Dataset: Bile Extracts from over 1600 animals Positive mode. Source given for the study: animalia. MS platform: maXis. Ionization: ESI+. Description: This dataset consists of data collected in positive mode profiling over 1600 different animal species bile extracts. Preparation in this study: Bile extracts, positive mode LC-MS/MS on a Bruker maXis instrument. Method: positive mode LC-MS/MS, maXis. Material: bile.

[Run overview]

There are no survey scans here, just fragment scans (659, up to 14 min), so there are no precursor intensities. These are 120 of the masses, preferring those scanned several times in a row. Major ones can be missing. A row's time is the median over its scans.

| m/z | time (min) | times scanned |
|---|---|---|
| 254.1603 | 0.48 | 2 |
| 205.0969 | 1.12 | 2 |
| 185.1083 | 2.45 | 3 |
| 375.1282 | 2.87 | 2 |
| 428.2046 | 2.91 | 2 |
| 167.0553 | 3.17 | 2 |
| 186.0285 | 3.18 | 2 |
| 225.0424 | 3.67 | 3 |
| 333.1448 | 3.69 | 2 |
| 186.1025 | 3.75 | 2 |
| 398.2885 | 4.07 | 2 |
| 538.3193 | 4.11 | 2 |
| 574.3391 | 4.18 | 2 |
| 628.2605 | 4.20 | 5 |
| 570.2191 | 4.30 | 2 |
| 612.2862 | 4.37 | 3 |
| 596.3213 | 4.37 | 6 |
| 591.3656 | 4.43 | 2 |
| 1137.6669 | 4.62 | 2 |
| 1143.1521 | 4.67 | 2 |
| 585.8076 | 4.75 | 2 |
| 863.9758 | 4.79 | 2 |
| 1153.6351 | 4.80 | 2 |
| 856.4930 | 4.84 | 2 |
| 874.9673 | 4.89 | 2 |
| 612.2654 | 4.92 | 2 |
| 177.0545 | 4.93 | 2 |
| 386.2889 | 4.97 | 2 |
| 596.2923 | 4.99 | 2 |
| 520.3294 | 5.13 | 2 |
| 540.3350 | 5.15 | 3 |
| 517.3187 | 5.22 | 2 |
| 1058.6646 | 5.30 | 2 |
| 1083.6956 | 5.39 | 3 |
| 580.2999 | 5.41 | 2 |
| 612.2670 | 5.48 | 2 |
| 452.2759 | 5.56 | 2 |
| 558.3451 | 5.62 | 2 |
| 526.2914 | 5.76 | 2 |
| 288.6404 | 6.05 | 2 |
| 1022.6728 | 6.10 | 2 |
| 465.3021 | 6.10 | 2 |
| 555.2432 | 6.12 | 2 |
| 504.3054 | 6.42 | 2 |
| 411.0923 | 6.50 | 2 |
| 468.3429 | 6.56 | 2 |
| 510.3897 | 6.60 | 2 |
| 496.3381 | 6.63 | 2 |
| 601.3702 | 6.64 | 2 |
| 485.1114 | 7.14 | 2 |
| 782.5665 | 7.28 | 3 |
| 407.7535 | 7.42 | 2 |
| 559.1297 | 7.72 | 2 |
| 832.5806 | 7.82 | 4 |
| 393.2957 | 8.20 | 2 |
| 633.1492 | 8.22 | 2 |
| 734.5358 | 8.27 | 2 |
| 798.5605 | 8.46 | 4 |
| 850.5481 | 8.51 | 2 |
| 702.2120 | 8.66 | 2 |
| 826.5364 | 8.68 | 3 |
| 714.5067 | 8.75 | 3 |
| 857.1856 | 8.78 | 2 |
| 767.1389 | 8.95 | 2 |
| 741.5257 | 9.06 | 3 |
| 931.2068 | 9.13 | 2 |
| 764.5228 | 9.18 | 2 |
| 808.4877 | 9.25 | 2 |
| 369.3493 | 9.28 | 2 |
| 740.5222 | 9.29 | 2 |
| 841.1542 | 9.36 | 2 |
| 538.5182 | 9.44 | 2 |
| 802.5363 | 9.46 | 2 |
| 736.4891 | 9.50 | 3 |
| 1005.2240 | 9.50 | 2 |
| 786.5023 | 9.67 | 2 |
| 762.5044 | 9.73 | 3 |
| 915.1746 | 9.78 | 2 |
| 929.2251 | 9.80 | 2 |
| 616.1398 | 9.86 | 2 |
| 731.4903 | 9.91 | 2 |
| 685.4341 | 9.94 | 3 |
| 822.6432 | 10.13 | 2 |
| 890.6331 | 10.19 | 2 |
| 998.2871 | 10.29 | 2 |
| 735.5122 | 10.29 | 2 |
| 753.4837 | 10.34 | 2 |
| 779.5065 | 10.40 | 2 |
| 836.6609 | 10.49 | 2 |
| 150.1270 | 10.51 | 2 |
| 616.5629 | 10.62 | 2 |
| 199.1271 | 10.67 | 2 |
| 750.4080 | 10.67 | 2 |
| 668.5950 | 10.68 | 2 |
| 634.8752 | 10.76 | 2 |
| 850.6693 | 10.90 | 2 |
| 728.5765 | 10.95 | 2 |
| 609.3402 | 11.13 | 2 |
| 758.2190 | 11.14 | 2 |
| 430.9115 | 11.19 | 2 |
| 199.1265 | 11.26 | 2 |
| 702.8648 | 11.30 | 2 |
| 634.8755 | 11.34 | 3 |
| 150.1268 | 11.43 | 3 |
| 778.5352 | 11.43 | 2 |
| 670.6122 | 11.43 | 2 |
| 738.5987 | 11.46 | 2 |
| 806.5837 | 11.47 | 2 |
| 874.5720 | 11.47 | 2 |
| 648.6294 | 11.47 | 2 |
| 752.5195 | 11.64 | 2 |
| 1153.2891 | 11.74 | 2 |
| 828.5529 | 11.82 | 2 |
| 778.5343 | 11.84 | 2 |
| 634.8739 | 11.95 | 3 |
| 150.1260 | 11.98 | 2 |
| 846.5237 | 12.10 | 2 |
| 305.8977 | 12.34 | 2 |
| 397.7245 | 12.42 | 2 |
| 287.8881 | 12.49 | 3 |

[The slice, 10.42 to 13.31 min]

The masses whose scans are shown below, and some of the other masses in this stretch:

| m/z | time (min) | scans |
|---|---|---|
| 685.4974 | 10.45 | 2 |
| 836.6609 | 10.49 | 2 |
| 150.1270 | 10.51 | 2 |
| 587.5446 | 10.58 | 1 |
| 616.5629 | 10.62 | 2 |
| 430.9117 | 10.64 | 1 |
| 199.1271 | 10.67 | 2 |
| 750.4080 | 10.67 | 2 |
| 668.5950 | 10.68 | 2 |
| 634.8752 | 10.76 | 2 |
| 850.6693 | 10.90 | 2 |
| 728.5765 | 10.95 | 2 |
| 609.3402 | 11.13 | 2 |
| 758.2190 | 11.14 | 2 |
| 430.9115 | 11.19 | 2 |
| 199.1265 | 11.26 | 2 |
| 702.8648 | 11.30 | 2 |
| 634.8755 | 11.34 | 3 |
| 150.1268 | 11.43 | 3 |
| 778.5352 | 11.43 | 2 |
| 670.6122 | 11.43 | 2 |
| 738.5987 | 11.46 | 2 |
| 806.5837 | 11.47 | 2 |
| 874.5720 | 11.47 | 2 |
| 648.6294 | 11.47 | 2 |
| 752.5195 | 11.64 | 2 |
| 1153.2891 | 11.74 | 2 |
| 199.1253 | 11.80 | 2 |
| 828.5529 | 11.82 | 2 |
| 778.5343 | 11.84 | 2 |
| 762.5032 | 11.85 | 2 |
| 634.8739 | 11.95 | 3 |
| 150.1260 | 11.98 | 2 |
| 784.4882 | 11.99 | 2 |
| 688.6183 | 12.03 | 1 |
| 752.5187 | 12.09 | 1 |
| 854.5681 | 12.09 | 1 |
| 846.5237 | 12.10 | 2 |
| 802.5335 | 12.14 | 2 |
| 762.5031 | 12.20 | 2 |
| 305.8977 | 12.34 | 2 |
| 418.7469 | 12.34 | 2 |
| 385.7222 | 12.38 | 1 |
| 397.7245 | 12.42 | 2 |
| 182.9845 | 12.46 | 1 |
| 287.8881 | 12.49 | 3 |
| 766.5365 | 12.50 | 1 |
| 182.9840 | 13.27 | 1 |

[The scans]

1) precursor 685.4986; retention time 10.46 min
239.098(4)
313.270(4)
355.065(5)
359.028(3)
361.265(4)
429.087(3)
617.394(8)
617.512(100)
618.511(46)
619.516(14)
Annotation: Likely inorganic or metal-containing ion. A better scan would help confirm this.

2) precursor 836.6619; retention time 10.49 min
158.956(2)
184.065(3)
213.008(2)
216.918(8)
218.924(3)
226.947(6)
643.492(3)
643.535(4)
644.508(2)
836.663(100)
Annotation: Best ion formula, uncertain: C47H91NNaO9+. This ion alone may not settle the call.

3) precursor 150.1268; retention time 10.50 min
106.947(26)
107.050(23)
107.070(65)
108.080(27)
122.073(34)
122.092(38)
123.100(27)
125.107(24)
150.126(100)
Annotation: Precursor loses C3H6 to 108.080. Best ion formula, uncertain: C10H16N+. Some main peaks are unassigned, so the spectrum may be mixed.

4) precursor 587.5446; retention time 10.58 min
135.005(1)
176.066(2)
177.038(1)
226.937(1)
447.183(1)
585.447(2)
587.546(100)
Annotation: Likely inorganic or metal-containing ion. A better scan would help confirm this.

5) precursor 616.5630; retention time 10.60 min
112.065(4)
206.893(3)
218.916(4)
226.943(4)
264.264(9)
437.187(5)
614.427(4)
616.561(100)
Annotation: Best ion formula, uncertain: C40H74NO3+. A better scan would help confirm this.

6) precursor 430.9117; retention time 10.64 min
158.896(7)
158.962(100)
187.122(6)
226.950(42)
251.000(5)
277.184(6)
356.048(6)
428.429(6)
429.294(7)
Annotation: Likely salt cluster ion.

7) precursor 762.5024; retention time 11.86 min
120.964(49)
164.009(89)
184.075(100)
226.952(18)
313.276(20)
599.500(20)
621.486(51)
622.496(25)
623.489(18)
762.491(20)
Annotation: Precursor loses C2H8NO4P to 621.486. Best ion formula, uncertain: C41H74NNaO8P+. Class: Glycerophospholipids.

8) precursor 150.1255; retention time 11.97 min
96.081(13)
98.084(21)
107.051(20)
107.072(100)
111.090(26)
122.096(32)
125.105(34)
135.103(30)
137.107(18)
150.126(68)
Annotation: Small ions: 122.096 C8H12N+. Formula: undetermined. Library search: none.

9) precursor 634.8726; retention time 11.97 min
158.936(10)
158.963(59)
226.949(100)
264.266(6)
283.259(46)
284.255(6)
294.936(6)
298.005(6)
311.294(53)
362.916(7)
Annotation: Likely salt cluster ion.

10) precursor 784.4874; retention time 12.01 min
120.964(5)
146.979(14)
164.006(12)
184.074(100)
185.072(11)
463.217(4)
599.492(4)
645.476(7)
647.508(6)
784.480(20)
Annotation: Best ion formula, uncertain: C45H71NO8P+. This spectrum alone may not be enough to confirm it.

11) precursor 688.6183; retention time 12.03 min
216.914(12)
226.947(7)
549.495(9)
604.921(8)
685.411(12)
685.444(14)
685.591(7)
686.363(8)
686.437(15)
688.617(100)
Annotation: Best ion formula, uncertain: C42H83NNaO4+. This ion alone may not settle the call.

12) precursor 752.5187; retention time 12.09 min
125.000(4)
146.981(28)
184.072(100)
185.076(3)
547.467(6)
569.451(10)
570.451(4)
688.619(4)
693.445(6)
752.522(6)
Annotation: Fragment formulas: 693.445 C39H66O8P+, 184.072 C5H15NO4P+. Best ion formula, uncertain: C42H75NO8P+.

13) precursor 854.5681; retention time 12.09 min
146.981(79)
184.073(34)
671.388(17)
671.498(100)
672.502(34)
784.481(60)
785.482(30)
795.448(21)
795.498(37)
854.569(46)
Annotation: Precursor loses C3H9N to 795.498. Fragments: 784.481 C43H72NNaO8P+, 146.981 C2H5NaO4P+. Best ion formula, uncertain: C48H82NNaO8P+.

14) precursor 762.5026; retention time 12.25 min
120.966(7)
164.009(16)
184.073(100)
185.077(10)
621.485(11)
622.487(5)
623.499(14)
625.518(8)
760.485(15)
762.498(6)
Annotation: Precursor loses C2H8NO4P to 621.485. Best ion formula, uncertain: C41H74NNaO8P+. Class: Glycerophospholipids.

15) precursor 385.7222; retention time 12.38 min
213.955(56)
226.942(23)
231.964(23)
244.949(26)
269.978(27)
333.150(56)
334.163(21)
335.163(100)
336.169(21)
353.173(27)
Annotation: Formula: undetermined. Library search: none.

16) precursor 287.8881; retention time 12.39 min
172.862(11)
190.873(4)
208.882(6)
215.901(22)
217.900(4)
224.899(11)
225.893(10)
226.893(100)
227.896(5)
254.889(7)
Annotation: Likely inorganic or metal-containing ion.

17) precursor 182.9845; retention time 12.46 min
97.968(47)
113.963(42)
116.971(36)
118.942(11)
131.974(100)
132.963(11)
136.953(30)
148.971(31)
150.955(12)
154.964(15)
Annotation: Likely inorganic or metal-containing ion.

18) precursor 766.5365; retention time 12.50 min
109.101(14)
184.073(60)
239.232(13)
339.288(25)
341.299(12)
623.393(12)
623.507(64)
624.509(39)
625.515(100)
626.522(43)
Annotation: Precursor loses C2H8NO4P to 625.515. Assigned product ions: 626.522 C37H73NO4P+, 624.509 C37H71NO4P+. The ion is C43H77NO8P+. Class: Glycerophospholipids.

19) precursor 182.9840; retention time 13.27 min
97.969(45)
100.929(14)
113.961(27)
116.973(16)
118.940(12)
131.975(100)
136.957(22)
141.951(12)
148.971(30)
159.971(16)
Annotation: Likely inorganic or metal-containing ion.

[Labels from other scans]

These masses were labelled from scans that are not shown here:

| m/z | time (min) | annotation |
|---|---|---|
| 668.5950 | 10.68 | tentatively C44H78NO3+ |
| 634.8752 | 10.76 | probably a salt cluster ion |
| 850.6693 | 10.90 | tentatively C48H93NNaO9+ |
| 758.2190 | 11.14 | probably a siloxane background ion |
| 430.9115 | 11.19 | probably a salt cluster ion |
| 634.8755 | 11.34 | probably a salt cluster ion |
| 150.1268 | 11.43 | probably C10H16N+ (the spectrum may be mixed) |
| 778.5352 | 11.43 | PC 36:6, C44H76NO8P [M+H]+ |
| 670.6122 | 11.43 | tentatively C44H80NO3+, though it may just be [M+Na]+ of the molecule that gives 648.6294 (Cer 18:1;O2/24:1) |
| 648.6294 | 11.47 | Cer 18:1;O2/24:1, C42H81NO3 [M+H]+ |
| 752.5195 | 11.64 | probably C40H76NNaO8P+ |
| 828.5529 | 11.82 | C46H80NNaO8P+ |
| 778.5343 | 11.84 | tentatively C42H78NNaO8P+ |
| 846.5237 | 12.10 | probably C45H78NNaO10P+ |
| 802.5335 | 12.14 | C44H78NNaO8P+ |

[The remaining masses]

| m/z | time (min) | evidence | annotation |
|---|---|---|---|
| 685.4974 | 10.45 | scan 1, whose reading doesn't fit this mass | no label |
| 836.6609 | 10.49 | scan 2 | tentatively C47H91NNaO9+ |
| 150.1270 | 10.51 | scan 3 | tentatively C10H16N+ (the spectrum may be mixed) |
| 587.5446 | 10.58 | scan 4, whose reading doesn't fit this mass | no label |
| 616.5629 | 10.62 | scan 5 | tentatively C40H74NO3+ |
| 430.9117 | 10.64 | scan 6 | probably a salt cluster ion |
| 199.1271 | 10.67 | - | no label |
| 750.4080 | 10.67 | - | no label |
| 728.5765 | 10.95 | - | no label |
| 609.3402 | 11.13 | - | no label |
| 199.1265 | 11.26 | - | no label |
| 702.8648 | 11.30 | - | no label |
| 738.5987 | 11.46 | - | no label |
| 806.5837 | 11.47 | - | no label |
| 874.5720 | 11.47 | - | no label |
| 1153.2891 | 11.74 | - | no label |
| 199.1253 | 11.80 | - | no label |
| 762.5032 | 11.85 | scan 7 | tentatively C41H74NNaO8P+ |
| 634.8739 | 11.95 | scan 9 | probably a salt cluster ion |
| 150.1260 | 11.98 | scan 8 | no label |
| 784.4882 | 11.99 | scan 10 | tentatively C45H71NO8P+ |
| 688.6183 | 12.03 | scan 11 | tentatively C42H83NNaO4+ |
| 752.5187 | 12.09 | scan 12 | tentatively C42H75NO8P+ |
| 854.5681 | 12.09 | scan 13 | tentatively C48H82NNaO8P+ |
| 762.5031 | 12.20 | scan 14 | tentatively C41H74NNaO8P+ |
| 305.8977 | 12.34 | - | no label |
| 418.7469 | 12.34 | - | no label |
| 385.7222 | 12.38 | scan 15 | no label |
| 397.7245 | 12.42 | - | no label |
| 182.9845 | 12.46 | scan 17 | probably an inorganic or metal-containing ion |
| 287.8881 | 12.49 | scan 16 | probably an inorganic or metal-containing ion |
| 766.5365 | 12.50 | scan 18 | C43H77NO8P+ |
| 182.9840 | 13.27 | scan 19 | probably an inorganic or metal-containing ion |